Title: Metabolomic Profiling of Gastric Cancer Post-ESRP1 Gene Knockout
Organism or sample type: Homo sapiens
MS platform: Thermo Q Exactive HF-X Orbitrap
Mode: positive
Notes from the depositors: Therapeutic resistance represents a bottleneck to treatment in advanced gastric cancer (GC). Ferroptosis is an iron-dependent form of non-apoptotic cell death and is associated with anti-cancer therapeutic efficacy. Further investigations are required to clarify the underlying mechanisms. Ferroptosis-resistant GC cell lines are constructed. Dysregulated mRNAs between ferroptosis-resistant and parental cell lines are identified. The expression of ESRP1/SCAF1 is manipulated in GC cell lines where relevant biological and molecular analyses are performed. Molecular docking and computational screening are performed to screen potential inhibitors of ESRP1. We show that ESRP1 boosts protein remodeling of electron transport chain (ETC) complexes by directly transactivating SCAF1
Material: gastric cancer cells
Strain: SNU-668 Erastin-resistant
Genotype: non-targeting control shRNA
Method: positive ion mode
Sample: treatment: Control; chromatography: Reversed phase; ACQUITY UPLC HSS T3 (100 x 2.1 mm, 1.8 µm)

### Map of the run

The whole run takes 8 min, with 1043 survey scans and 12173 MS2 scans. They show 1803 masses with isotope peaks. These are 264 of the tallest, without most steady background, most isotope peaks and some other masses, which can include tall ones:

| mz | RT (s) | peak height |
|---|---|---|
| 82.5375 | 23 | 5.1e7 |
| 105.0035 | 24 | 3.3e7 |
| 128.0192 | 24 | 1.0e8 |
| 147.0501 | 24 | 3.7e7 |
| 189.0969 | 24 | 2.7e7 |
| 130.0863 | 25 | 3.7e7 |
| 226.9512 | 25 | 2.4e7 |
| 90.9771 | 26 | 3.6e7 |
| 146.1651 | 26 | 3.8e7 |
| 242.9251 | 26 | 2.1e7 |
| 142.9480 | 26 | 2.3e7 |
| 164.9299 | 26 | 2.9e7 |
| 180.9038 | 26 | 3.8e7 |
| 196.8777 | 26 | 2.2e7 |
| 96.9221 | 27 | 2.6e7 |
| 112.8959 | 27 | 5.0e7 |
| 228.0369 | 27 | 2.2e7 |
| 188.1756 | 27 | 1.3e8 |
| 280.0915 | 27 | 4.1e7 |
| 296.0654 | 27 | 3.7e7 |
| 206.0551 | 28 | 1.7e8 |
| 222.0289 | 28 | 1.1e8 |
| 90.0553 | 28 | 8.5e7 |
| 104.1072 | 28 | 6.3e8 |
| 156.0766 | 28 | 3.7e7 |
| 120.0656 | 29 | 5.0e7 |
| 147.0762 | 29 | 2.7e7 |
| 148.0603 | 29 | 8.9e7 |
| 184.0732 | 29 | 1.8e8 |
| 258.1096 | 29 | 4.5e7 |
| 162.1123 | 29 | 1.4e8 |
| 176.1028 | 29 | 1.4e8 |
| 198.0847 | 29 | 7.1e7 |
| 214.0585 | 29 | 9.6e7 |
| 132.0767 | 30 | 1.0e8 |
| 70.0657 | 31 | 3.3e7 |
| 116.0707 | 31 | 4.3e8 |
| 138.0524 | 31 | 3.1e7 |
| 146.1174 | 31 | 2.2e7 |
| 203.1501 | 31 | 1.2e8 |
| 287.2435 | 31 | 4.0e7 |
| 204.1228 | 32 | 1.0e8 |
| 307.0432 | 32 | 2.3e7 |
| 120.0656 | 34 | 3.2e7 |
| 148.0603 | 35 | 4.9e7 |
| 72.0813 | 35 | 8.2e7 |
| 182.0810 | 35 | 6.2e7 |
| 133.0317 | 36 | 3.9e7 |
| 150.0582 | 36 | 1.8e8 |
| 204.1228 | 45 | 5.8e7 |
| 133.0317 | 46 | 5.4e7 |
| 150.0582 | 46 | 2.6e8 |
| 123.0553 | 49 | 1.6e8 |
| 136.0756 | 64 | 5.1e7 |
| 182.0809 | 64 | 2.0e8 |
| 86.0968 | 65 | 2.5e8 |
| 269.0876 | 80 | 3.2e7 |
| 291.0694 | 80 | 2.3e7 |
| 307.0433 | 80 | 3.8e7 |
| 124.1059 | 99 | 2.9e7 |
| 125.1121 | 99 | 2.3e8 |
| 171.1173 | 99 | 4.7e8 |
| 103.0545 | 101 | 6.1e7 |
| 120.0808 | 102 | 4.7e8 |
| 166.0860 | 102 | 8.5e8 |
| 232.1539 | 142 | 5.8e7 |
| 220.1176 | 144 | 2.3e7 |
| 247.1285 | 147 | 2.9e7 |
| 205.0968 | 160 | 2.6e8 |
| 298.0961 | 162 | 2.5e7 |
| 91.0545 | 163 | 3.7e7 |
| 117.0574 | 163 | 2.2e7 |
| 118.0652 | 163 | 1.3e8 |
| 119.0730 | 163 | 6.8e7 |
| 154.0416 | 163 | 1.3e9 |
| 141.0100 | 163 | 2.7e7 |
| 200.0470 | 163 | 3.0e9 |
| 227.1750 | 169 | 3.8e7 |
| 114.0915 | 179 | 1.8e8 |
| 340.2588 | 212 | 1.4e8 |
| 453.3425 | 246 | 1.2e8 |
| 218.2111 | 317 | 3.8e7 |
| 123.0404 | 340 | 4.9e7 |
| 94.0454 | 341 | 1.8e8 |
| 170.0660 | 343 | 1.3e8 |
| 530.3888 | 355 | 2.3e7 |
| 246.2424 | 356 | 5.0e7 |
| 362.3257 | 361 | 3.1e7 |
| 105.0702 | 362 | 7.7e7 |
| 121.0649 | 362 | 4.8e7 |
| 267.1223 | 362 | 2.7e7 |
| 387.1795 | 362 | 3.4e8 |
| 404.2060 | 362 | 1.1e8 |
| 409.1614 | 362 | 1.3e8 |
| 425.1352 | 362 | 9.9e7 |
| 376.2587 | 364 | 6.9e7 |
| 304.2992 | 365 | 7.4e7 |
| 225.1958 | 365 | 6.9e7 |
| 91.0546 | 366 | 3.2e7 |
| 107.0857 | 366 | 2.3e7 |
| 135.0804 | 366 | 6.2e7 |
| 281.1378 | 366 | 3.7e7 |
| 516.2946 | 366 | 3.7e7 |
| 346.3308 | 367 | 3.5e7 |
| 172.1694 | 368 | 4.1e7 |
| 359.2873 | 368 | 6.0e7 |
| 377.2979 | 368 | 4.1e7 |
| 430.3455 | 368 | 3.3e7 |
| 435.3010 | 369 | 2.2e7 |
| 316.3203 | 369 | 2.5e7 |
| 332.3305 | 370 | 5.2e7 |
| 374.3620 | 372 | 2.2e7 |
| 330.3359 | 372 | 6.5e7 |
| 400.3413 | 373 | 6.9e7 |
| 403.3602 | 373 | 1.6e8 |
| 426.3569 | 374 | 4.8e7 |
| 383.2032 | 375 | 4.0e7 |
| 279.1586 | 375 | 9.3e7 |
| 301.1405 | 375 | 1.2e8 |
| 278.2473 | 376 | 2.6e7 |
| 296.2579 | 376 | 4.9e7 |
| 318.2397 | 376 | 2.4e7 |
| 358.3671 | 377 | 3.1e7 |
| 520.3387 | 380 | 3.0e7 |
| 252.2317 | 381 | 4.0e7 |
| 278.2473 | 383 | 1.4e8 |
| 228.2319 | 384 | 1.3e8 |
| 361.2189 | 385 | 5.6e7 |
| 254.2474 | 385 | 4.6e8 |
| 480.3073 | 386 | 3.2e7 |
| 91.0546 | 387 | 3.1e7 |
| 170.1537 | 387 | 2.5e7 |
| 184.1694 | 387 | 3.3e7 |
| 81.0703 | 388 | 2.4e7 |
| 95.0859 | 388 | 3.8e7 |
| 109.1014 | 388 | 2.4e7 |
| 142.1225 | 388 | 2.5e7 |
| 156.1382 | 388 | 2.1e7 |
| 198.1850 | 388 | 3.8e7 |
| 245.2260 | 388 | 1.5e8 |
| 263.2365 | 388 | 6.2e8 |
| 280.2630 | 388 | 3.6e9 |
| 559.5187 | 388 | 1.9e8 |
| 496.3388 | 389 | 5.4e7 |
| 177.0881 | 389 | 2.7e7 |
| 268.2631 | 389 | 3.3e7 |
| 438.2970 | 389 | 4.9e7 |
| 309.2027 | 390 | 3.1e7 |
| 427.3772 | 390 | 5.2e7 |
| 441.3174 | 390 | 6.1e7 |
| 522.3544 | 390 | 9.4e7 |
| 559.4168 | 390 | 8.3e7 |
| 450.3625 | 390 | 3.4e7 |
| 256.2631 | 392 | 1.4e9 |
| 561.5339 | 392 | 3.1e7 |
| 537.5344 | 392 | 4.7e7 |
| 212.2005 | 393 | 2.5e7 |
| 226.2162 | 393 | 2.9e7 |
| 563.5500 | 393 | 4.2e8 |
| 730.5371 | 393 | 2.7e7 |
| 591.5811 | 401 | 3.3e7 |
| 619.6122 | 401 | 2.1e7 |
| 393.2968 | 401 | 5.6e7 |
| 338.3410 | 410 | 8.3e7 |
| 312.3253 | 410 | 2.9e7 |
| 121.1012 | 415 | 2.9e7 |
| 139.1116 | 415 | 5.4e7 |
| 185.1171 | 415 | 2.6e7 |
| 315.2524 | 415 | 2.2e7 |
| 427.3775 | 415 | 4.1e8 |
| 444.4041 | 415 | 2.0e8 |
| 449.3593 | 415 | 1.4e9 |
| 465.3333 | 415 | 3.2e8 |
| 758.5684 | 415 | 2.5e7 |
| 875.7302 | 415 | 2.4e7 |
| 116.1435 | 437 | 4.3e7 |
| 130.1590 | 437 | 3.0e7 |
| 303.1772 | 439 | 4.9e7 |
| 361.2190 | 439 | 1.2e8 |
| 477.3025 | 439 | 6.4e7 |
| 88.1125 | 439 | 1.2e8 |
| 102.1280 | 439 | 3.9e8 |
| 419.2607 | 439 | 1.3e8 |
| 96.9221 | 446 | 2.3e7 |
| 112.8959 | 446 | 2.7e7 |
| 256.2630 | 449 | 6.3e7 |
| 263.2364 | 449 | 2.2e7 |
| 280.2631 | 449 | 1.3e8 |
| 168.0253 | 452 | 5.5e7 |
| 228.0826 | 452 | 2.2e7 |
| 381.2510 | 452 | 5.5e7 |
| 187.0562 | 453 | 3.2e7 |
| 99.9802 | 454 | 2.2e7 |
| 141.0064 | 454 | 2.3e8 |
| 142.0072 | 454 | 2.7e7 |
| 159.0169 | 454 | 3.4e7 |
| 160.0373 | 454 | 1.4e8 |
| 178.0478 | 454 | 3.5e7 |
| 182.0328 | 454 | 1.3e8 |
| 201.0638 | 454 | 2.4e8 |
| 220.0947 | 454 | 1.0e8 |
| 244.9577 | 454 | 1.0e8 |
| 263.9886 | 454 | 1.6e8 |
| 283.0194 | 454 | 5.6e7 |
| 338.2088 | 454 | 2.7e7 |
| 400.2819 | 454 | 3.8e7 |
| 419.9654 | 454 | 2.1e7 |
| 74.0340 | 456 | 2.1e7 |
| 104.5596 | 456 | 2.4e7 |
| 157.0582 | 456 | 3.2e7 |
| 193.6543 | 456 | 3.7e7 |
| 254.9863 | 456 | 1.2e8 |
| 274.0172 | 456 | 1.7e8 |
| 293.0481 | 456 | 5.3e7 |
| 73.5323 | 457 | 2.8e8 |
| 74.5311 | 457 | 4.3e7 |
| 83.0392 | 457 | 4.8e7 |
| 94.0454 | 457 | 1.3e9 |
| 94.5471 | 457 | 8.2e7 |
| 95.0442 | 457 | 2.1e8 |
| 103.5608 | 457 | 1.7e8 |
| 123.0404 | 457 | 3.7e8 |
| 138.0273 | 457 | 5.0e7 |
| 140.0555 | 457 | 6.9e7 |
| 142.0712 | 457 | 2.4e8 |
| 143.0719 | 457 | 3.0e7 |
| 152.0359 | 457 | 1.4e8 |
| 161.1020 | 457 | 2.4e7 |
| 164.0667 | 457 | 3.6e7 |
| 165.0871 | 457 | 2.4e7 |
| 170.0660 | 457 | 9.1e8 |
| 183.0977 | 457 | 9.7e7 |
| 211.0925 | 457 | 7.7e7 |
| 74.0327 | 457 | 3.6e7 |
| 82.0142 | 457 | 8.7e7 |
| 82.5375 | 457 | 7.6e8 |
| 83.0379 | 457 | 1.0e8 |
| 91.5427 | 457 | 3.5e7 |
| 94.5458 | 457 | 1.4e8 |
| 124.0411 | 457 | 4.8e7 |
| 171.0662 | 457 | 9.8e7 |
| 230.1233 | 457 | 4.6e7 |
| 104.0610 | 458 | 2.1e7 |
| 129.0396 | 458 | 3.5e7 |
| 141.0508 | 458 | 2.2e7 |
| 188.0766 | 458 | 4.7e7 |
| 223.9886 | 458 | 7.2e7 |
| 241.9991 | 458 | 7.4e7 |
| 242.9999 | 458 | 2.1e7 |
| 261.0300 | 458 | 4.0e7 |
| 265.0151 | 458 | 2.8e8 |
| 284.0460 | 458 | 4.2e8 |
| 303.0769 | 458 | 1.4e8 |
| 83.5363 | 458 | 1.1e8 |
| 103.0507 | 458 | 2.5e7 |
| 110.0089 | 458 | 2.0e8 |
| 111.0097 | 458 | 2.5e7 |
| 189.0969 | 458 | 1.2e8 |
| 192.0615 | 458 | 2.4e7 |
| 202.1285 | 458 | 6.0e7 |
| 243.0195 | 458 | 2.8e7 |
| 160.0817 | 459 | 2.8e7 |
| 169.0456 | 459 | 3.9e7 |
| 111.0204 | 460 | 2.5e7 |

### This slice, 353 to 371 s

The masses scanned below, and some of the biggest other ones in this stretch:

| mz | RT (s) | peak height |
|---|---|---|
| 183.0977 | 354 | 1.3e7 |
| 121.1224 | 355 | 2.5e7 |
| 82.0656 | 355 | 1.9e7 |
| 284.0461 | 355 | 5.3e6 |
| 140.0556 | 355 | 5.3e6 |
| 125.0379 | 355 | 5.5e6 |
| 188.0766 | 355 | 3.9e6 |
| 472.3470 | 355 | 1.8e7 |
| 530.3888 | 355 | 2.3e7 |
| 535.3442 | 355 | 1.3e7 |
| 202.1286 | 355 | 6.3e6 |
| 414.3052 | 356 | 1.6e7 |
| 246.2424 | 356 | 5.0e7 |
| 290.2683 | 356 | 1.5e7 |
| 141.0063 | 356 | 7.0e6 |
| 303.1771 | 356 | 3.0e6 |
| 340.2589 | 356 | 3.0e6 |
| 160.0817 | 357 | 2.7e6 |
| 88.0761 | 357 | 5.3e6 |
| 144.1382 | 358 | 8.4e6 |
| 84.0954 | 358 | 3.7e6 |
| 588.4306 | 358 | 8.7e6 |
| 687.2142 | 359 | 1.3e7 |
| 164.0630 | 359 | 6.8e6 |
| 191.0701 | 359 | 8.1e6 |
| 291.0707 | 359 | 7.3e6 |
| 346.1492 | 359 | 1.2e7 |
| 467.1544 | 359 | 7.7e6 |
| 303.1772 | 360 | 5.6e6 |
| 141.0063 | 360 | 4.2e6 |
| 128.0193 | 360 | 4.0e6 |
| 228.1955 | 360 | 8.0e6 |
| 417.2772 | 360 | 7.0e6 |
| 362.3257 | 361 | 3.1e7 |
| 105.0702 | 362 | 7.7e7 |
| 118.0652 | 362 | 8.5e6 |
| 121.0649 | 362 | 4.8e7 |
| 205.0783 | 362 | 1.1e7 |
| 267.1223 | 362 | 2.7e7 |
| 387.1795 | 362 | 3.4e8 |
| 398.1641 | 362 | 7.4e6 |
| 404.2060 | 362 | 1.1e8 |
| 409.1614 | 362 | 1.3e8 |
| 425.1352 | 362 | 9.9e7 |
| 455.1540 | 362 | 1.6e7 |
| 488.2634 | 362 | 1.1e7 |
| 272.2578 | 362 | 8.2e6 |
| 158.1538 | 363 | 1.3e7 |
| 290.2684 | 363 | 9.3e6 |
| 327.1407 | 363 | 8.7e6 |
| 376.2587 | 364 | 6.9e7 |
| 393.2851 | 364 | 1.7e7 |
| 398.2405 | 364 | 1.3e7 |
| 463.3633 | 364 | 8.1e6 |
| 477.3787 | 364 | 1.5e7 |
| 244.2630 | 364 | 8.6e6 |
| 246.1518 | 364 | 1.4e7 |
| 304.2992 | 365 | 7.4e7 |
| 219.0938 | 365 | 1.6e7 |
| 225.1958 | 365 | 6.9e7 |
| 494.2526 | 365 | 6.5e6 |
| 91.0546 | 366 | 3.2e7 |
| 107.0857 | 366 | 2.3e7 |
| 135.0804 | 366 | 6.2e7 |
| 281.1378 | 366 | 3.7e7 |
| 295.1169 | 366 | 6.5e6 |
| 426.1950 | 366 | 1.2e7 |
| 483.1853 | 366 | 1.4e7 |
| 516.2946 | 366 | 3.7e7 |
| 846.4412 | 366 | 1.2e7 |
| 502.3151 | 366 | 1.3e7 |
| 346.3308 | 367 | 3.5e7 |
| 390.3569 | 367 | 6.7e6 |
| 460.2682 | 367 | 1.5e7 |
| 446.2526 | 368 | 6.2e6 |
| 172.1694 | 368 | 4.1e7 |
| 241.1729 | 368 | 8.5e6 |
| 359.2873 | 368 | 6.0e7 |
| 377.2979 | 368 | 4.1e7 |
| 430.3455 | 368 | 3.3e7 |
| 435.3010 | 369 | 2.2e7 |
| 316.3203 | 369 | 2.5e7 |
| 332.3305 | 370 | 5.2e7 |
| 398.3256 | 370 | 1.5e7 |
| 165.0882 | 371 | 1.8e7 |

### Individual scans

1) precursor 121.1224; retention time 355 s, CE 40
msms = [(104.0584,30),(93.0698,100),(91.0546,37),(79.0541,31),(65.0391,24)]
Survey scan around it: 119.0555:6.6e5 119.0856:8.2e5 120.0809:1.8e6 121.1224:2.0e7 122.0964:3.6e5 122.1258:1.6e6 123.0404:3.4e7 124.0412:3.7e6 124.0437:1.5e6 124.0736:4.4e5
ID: Unassigned.

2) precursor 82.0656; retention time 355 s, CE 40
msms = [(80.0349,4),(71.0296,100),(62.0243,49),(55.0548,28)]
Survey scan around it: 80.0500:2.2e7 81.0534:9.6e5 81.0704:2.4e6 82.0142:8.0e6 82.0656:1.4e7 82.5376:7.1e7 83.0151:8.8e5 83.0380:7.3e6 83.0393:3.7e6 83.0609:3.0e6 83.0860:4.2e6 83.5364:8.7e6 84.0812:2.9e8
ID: Small ions: 55.0548 C4H7+. The spectrum may be mixed.

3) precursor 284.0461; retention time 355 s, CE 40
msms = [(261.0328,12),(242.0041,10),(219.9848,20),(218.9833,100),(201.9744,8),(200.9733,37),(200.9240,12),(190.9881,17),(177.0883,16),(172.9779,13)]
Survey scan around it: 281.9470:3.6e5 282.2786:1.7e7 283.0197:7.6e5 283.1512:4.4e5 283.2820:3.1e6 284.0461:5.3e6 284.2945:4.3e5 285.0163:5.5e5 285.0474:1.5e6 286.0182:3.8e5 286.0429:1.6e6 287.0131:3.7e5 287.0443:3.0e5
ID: Likely inorganic or metal-containing ion. Estimated probability 0.80.

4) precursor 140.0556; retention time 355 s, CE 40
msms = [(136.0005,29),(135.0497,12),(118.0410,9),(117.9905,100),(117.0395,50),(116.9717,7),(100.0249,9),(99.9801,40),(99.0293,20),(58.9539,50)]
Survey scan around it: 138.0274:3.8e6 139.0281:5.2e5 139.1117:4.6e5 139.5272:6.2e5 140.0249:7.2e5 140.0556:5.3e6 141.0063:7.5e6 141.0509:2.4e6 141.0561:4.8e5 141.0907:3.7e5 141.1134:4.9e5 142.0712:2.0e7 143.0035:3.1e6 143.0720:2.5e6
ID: Likely magnesium adduct ion: MgC5H10NO2+. Estimated probability 0.67.

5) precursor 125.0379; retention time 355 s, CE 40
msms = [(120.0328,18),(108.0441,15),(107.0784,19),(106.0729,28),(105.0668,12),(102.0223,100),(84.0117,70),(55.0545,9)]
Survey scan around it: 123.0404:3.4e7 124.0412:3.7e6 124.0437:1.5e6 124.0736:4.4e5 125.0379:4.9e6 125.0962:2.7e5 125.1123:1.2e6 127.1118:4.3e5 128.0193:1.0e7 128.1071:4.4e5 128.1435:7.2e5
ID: Likely calcium adduct ion: CaC4H9N2+. Estimated probability 0.61.

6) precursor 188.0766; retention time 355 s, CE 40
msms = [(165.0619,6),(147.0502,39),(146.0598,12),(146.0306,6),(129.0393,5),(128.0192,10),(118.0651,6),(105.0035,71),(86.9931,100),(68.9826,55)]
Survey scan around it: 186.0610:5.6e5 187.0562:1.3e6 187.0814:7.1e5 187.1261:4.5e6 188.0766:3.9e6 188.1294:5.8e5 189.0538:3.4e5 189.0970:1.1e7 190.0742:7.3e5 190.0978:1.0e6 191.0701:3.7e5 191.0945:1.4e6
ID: Not annotated.

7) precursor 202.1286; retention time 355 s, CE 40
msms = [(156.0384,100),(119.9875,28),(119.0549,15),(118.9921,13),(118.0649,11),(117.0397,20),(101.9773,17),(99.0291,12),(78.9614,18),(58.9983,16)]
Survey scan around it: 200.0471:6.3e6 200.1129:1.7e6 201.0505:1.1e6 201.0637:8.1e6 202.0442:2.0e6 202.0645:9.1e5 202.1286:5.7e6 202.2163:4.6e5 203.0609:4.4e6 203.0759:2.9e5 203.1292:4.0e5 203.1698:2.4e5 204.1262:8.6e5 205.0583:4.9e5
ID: Not annotated.

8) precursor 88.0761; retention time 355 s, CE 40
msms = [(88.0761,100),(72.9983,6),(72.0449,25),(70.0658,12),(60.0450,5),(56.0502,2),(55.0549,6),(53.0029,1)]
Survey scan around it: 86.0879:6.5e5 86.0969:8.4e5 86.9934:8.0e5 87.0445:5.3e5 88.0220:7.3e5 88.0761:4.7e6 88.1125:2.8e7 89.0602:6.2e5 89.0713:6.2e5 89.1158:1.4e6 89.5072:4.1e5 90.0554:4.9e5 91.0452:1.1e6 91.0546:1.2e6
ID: Ion C4H10NO+, likely [M+H]+ of C4H9NO; structure open. Estimated probability 0.73. The spectrum may be mixed.
Candidates for C4H9NO [M+H]+, with the chance of each:
Dimethylacetamide, CC(=O)N(C)C: 34%
Butyramide, CCCC(N)=O: 14%
Isobutyramide, CC(C)C(N)=O: 11%
3-aminobut-3-en-1-ol, C=C(N)CCO: 4%
3-iminobutan-1-ol, CC(=N)CCO: 4%
other: 33%
Fragment ions:
88.0761 precursor
72.0449 C3H6NO+ loss of CH4
70.0658 C4H8N+ loss of H2O
60.0450 C2H6NO+ loss of C2H4
56.0502 C3H6N+ loss of CH4O

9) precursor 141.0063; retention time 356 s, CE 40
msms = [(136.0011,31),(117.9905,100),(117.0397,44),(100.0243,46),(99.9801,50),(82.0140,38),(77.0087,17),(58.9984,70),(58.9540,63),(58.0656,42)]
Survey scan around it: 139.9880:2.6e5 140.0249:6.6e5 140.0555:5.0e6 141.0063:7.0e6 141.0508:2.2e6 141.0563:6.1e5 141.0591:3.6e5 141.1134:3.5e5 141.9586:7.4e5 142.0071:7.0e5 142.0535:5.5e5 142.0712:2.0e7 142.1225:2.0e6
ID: Likely magnesium adduct ion: MgC4H6N2Cl+. Estimated probability 0.73.

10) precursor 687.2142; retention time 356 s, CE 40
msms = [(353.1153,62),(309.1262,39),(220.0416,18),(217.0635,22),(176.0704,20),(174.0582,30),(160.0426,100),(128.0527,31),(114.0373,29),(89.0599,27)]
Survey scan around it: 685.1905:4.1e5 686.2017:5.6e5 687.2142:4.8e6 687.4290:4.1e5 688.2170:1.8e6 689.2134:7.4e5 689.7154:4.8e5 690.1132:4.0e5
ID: [M+H]+ of C32H38N4O9S2; a weak lead is CC1(C)SC(C(NC(=O)Cc2ccccc2)C(=O)N2C(C(NC(=O)Cc3ccccc3)C(=O)O)SC(C)(C)C2C(=O)O)NC1C(=O)O or something close to it. Estimated probability 0.65.
Fragment ions:
353.1153 C20H21N2S2+
176.0704 C10H10NO2+
174.0582 C7H12NO2S+
160.0426 C6H10NO2S+
128.0527 C6H10NS+
114.0373 C5H8NS+

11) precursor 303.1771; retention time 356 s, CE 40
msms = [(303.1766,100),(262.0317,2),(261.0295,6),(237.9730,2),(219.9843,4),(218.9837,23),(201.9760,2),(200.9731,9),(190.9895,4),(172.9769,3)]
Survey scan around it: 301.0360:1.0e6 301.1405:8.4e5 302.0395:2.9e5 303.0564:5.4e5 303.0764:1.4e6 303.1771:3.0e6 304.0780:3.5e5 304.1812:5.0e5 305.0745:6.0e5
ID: Best ion formula, uncertain: C13H28NaO6+. This ion alone may not settle the call.

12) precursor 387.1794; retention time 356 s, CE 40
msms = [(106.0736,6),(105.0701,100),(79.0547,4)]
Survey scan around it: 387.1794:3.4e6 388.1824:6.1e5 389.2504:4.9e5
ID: Tentatively Cc1ccc(C2OC3COC(c4ccc(C)cc4)OC3C(C(O)CO)O2)cc1 (C22H26O6, [M+H]+). Estimated probability 0.59.
Candidates for C22H26O6 [M+H]+, with the chance of each:
Cc1ccc(C2OC3COC(c4ccc(C)cc4)OC3C(C(O)CO)O2)cc1: 59%
other: 41%
Fragment ions:
105.0701 C8H9+

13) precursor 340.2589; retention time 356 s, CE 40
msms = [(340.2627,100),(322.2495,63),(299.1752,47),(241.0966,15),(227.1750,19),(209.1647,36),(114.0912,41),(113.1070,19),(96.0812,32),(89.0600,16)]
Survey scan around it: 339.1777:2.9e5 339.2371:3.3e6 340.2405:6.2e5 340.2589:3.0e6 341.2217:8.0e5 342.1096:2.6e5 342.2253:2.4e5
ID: Losses from the precursor: H2O to 322.2495. Small ions: 114.0912 C6H12NO+, 113.1070 C6H13N2+, 96.0812 C6H10N+, 89.0600 C4H9O2+.

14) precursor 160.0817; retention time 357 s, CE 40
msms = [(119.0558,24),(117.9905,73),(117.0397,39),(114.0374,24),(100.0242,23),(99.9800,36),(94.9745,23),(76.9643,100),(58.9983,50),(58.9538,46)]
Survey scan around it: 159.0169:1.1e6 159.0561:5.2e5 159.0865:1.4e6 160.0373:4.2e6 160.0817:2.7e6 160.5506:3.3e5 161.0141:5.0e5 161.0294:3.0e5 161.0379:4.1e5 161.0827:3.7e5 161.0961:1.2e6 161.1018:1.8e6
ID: Likely magnesium adduct ion: MgC5H14NO3+. Estimated probability 0.57. The spectrum may be mixed.

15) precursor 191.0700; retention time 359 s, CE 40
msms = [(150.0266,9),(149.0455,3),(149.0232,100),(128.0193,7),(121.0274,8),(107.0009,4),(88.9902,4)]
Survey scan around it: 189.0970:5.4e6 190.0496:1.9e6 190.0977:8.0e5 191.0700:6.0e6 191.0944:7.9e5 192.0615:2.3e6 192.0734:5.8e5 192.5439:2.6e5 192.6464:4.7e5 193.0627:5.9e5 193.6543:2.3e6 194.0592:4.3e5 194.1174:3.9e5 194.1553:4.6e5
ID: Best ion formula, uncertain: C11H11O3+. Estimated probability 0.81.
Fragment ions:
149.0232 C8H5O3+ loss of C3H6

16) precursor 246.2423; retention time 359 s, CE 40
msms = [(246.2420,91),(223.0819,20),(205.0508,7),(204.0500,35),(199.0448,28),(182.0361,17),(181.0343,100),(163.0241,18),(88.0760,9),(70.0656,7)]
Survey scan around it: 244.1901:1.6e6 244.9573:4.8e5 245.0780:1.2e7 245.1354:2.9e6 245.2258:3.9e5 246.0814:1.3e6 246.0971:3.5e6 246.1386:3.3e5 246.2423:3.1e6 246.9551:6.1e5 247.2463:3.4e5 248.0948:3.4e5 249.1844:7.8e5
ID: The ion is C14H32NO2+. Some main peaks are unassigned, so the spectrum may be mixed. The spectrum may be mixed.

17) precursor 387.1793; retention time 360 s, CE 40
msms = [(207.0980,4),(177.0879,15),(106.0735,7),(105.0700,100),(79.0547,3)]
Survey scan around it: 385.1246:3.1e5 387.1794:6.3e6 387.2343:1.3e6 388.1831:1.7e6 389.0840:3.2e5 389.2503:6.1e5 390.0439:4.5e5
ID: Tentatively Cc1ccc(C2OC3COC(c4ccc(C)cc4)OC3C(C(O)CO)O2)cc1 (C22H26O6, [M+H]+). Estimated probability 0.59.
Candidates for C22H26O6 [M+H]+, with the chance of each:
Cc1ccc(C2OC3COC(c4ccc(C)cc4)OC3C(C(O)CO)O2)cc1: 59%
other: 41%
Fragment ions:
105.0700 C8H9+

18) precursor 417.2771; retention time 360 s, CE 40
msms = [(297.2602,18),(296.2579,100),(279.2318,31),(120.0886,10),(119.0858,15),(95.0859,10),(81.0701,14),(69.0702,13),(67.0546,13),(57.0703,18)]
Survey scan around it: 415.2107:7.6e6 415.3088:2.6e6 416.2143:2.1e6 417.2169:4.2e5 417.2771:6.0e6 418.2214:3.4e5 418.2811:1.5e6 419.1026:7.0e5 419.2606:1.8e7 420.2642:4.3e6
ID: Small ions: 119.0858 C9H11+, 95.0859 C7H11+, 81.0701 C6H9+, 69.0702 C5H9+, 67.0546 C5H7+, 57.0703 C4H9+. Formula candidates: C21H41N2O4S+, score 0.29.

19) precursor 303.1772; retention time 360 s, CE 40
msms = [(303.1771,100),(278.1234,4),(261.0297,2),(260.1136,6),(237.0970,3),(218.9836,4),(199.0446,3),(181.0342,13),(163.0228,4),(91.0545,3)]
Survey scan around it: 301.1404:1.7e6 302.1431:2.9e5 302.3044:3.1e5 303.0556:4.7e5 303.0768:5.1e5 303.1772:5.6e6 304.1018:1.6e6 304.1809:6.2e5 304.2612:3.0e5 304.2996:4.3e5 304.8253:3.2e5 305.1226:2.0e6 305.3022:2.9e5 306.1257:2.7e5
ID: Best ion formula, uncertain: C13H28NaO6+. This ion alone may not settle the call.

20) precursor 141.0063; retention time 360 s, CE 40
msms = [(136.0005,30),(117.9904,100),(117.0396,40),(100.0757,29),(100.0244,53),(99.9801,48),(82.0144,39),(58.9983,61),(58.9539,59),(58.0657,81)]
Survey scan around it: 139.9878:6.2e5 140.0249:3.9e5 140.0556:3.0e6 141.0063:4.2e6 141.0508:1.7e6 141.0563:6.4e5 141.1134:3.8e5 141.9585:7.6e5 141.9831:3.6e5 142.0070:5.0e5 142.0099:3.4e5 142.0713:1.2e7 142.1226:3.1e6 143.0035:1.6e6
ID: Likely magnesium adduct ion: MgC4H6N2Cl+. Estimated probability 0.73.

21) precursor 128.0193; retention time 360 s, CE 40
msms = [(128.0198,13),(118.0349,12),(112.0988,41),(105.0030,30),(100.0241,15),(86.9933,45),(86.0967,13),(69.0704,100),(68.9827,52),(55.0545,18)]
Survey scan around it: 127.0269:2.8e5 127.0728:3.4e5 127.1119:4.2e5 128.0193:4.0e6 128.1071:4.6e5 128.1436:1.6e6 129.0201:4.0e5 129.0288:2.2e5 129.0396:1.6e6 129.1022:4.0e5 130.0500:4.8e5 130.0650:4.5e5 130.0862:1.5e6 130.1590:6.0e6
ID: Likely magnesium adduct ion: MgC3H6NO3+. Estimated probability 0.82.

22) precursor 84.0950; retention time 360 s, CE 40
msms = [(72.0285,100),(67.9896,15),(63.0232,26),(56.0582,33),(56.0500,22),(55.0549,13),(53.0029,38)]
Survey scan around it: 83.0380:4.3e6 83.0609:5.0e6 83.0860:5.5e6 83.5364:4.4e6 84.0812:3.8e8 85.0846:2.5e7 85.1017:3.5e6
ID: Not annotated. The spectrum may be mixed.

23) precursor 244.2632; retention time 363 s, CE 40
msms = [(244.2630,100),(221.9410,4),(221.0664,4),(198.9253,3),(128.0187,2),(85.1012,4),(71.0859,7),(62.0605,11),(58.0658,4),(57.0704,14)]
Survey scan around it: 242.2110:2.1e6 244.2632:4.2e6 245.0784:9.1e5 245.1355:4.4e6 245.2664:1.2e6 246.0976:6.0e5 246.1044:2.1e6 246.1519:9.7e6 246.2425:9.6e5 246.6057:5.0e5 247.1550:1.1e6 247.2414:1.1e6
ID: Best ion formula, uncertain: C15H34NO+. Estimated probability 0.85.
Candidates for C15H33NO [M+H]+, with the chance of each:
2-(tridecan-2-ylamino)ethanol, CCCCCCCCCCCC(C)NCCO: 14%
laurixamine, CCCCCCCCCCCCOCCCN: 6%
other: 80%
Fragment ions:
244.2630 precursor
85.1012 C6H13+ loss of C9H21NO
71.0859 C5H11+ loss of C10H23NO
62.0605 C2H8NO+ loss of C13H26
58.0658 C3H8N+ loss of C12H26O
57.0704 C4H9+ loss of C11H25NO

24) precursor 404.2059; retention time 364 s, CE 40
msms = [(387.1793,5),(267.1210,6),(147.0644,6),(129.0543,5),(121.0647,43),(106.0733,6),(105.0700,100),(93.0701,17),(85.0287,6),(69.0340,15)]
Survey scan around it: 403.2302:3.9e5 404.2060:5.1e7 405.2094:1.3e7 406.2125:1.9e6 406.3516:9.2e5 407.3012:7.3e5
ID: Appears at about the same time as scan 12, and together they fit one molecule, C22H26O6, as [M+H]+ there and [M+NH4]+ here. The ion is then C22H30NO6+.
Candidates for C22H26O6 [M+NH4]+, with the chance of each:
Cc1ccc(C2OC3COC(c4ccc(C)cc4)OC3C(C(O)CO)O2)cc1: 47%
Cc1ccc(C2OCC(C(O)C(O)C3COC(c4ccc(C)cc4)O3)O2)cc1: 9%
Cc1ccccc1C1OC2COC(c3ccccc3C)OC2C(C(O)CO)O1: 4%
Cc1ccc(C2OCC(C3OC(c4ccc(C)cc4)OC3C(O)CO)O2)cc1: 3%
other: 37%
Fragment ions:
387.1793 C22H27O6+ loss of NH3
147.0644 C6H11O4+
129.0543 C6H9O3+
121.0647 C8H9O+
105.0700 C8H9+
93.0701 C7H9+
85.0287 C4H5O2+
69.0340 C4H5O+

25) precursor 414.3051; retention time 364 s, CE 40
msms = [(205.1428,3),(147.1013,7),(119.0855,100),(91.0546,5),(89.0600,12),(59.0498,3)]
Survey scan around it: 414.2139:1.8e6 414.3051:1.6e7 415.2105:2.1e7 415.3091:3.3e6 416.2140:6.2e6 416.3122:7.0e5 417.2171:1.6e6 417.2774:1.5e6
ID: The ion is C19H44NO8+. This ion alone may not settle the call. Estimated probability 0.94.
Fragment ions:
147.1013 C7H15O3+
119.0855 C9H11+
91.0546 C7H7+
89.0600 C4H9O2+

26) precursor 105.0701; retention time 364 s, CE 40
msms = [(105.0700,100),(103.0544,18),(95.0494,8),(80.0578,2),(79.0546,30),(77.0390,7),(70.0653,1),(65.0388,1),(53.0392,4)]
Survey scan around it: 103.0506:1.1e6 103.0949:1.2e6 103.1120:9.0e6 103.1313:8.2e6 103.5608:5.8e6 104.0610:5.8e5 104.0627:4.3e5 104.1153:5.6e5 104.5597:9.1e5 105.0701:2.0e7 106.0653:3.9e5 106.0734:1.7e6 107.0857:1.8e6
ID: Comes out with scan 12, which has this ion among its fragments, so it may be a piece formed before the scan. Without that clue: The ion is C8H9+. Estimated probability 1.00.
Fragment ions:
105.0700 precursor
79.0546 C6H7+ loss of C2H2
77.0390 C6H5+ loss of C2H4
53.0392 C4H5+ loss of C4H4

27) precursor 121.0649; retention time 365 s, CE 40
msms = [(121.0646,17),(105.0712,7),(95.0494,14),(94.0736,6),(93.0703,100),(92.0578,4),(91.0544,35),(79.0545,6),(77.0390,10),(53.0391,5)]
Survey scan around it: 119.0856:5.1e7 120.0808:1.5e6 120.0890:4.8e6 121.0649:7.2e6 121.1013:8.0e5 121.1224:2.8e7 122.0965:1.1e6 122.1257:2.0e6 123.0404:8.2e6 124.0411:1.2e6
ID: The ion is C8H9O+. Estimated probability 1.00. Class: Benzene and substituted derivatives.
Fragment ions:
121.0646 precursor
95.0494 C6H7O+ loss of C2H2
93.0703 C7H9+ loss of CO
91.0544 C7H7+ loss of CH2O
79.0545 C6H7+ loss of C2H2O
77.0390 C6H5+ loss of C2H4O
53.0391 C4H5+ loss of C4H4O

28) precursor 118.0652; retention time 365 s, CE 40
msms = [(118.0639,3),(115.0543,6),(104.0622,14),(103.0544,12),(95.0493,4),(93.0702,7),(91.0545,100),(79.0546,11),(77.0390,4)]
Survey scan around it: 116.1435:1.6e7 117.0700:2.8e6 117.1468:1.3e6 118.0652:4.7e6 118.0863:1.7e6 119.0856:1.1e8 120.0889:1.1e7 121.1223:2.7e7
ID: The ion is C8H8N+. Estimated probability 0.99.
Fragment ions:
118.0639 precursor
91.0545 C7H7+ loss of HCN
79.0546 C6H7+ loss of C2HN
77.0390 C6H5+ loss of C2H3N

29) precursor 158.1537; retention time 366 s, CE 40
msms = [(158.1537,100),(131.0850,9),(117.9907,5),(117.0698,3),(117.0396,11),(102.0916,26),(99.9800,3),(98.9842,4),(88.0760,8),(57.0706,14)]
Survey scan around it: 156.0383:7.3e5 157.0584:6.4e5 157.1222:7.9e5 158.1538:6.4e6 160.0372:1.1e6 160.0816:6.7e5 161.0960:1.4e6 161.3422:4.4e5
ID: The ion is C9H20NO+. Estimated probability 0.95.
Fragment ions:
158.1537 precursor
102.0916 C5H12NO+ loss of C4H8
88.0760 C4H10NO+ loss of C5H10
57.0706 C4H9+ loss of C5H11NO

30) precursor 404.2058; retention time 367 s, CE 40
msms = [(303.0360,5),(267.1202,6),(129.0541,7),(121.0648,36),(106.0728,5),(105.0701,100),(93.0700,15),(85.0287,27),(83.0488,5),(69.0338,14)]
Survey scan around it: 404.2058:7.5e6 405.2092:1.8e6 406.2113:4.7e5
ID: Appears at about the same time as scan 12, and together they fit one molecule, C22H26O6, as [M+H]+ there and [M+NH4]+ here. The ion is then C22H30NO6+.
Candidates for C22H26O6 [M+NH4]+, with the chance of each:
Cc1ccc(C2OC3COC(c4ccc(C)cc4)OC3C(C(O)CO)O2)cc1: 47%
Cc1ccc(C2OCC(C(O)C(O)C3COC(c4ccc(C)cc4)O3)O2)cc1: 9%
Cc1ccccc1C1OC2COC(c3ccccc3C)OC2C(C(O)CO)O1: 4%
Cc1ccc(C2OCC(C3OC(c4ccc(C)cc4)OC3C(O)CO)O2)cc1: 3%
other: 37%
Fragment ions:
129.0541 C6H9O3+
121.0648 C8H9O+
105.0701 C8H9+
93.0700 C7H9+
85.0287 C4H5O2+
83.0488 C5H7O+
69.0338 C4H5O+

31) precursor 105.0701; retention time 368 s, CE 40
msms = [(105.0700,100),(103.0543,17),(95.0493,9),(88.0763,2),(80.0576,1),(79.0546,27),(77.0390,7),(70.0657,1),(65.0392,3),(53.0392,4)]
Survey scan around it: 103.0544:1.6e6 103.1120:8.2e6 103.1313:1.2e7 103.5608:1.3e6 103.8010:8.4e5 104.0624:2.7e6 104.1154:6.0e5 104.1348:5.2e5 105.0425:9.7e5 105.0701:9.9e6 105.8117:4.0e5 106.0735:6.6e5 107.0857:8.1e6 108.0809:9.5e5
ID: Appears at about the same time as scan 12, whose fragments include this mass, so it may be a piece formed before the scan. Without that clue: The ion is C8H9+. Estimated probability 1.00.
Fragment ions:
105.0700 precursor
79.0546 C6H7+ loss of C2H2
77.0390 C6H5+ loss of C2H4
65.0392 C5H5+ loss of C3H4
53.0392 C4H5+ loss of C4H4

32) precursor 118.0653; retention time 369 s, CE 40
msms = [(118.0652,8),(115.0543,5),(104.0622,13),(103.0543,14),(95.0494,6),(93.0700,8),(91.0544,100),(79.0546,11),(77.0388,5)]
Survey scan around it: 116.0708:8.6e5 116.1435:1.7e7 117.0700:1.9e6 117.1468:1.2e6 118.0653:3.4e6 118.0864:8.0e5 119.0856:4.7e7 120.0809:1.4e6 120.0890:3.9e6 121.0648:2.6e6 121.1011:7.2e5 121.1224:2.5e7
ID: The ion is C8H8N+. Estimated probability 1.00.
Fragment ions:
118.0652 precursor
91.0544 C7H7+ loss of HCN
79.0546 C6H7+ loss of C2HN
77.0388 C6H5+ loss of C2H3N

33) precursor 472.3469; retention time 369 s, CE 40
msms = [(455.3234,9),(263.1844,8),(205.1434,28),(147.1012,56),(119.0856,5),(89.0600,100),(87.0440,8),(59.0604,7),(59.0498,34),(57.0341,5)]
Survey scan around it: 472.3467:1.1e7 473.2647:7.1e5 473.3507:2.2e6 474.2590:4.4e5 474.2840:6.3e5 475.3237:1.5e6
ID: Ion C22H50NO9+, likely [M+NH4]+ of C22H46O9; structure open. Estimated probability 0.98. Class: Organooxygen compounds.
Fragment ions:
205.1434 C10H21O4+
147.1012 C7H15O3+
119.0856 C9H11+
89.0600 C4H9O2+
87.0440 C4H7O2+
59.0498 C3H7O+
57.0341 C3H5O+

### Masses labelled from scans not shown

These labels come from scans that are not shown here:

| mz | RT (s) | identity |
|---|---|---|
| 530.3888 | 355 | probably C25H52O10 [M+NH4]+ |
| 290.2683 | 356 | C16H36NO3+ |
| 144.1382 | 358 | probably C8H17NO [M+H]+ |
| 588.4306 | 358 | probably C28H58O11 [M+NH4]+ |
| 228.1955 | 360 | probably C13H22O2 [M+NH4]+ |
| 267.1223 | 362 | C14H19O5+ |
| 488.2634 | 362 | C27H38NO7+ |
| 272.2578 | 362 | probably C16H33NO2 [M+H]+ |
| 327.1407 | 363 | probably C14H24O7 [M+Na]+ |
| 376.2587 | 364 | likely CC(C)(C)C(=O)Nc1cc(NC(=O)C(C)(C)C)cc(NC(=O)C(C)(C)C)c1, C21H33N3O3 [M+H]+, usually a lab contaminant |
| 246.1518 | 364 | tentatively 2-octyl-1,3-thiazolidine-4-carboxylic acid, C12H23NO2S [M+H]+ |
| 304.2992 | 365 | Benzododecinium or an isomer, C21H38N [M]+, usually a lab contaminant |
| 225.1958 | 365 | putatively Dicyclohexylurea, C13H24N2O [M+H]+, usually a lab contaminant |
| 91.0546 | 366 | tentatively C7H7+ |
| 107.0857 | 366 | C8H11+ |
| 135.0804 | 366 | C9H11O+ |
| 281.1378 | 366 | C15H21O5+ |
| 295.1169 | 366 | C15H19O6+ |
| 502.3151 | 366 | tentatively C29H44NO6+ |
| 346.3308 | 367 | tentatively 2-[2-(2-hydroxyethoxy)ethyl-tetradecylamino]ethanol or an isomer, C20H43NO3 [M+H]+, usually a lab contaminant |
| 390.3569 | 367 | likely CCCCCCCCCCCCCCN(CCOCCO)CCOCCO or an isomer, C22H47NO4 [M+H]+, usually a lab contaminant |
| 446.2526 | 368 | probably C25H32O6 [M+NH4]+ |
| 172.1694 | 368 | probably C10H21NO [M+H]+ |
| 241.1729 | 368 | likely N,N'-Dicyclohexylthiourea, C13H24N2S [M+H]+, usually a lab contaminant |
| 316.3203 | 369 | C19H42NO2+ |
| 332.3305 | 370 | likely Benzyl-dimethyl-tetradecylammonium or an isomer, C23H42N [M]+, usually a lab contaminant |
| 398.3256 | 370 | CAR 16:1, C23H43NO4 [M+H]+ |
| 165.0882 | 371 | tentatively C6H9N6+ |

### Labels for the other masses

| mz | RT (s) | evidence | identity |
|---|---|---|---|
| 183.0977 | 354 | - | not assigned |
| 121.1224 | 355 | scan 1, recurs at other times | not assigned (perhaps background, or a peak's tail) |
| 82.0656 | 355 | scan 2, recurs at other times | not assigned (perhaps background, or a peak's tail) |
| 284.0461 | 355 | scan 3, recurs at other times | probably an inorganic or metal-containing ion (perhaps background, or a peak's tail) |
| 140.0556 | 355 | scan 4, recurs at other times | probably a magnesium adduct ion (perhaps background, or a peak's tail) |
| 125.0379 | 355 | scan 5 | probably a calcium adduct ion |
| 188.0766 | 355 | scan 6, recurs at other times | not assigned (perhaps background, or a peak's tail) |
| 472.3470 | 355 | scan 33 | probably C22H46O9 [M+NH4]+ |
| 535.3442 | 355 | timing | probably [M+Na]+ of the molecule that gives 530.3888 (C25H52O10) |
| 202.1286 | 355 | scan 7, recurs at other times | not assigned (perhaps background, or a peak's tail) |
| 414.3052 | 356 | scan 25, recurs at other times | probably C19H44NO8+ (perhaps background, or a peak's tail) |
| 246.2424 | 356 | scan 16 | probably C14H32NO2+ (the spectrum may be mixed) |
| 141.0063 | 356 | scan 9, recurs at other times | probably a magnesium adduct ion (perhaps background, or a peak's tail) |
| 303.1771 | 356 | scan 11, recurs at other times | tentatively C13H28NaO6+ (perhaps background, or a peak's tail) |
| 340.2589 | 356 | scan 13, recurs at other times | not assigned (perhaps background, or a peak's tail) |
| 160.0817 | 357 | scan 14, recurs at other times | probably a magnesium adduct ion (perhaps background, or a peak's tail) |
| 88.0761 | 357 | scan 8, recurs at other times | probably C4H9NO [M+H]+ (the spectrum may be mixed) (perhaps background, or a peak's tail) |
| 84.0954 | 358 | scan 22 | not assigned |
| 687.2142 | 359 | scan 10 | tentatively CC1(C)SC(C(NC(=O)Cc2ccccc2)C(=O)N2C(C(NC(=O)Cc3ccccc3)C(=O)O)SC(C)(C)C2C(=O)O)NC1C(=O)O or an isomer, C32H38N4O9S2 [M+H]+ |
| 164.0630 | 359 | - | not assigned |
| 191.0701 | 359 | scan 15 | tentatively C11H11O3+ |
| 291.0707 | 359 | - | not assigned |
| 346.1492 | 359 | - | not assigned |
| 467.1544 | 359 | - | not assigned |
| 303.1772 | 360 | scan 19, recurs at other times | tentatively C13H28NaO6+ (perhaps background, or a peak's tail) |
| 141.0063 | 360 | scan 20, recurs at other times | probably a magnesium adduct ion (perhaps background, or a peak's tail) |
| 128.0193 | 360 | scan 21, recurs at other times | probably a magnesium adduct ion (perhaps background, or a peak's tail) |
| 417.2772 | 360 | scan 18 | not assigned |
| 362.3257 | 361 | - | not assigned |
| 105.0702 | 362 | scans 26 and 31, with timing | C8H9+, probably an in-source fragment of the molecule that gives 387.1795 (C22H26O6) |
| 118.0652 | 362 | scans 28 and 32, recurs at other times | C8H8N+ (perhaps background, or a peak's tail) |
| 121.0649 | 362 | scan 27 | C8H9O+ |
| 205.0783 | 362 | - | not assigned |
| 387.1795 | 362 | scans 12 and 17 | tentatively Cc1ccc(C2OC3COC(c4ccc(C)cc4)OC3C(C(O)CO)O2)cc1, C22H26O6 [M+H]+ |
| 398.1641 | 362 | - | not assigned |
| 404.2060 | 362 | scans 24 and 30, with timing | probably [M+NH4]+ of the molecule that gives 387.1795 (C22H26O6) |
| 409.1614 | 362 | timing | probably [M+Na]+ of the molecule that gives 387.1795 (C22H26O6) |
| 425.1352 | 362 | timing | probably [M+K]+ of the molecule that gives 387.1795 (C22H26O6) |
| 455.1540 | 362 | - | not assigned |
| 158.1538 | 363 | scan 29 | C9H20NO+ |
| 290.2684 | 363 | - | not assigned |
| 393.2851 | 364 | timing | probably [M+NH4]+ of the molecule that gives 376.2587 (C21H33N3O3), usually a lab contaminant |
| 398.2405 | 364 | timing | probably [M+Na]+ of the molecule that gives 376.2587 (C21H33N3O3), usually a lab contaminant |
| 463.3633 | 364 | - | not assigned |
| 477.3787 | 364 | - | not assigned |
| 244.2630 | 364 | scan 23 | tentatively C15H34NO+ |
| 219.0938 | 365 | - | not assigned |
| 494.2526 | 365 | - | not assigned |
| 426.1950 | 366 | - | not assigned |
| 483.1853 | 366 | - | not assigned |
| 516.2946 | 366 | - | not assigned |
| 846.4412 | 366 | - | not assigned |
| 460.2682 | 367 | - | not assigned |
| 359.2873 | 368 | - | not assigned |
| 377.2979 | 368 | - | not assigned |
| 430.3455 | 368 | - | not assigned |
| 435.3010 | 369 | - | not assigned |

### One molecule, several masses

- At 355 s, 2 masses probably come from one molecule, C25H52O10: 530.3888 [M+NH4]+ and 535.3442 [M+Na]+.
- At 362 s, 5 masses probably come from one molecule, tentatively Cc1ccc(C2OC3COC(c4ccc(C)cc4)OC3C(C(O)CO)O2)cc1 (C22H26O6): 387.1795 [M+H]+, 409.1614 [M+Na]+, 404.2060 [M+NH4]+, 425.1352 [M+K]+ and 105.0702 fragment.
- At 364 s, 3 masses probably come from one molecule, likely CC(C)(C)C(=O)Nc1cc(NC(=O)C(C)(C)C)cc(NC(=O)C(C)(C)C)c1 (C21H33N3O3), usually a lab contaminant: 376.2587 [M+H]+, 398.2405 [M+Na]+ and 393.2851 [M+NH4]+.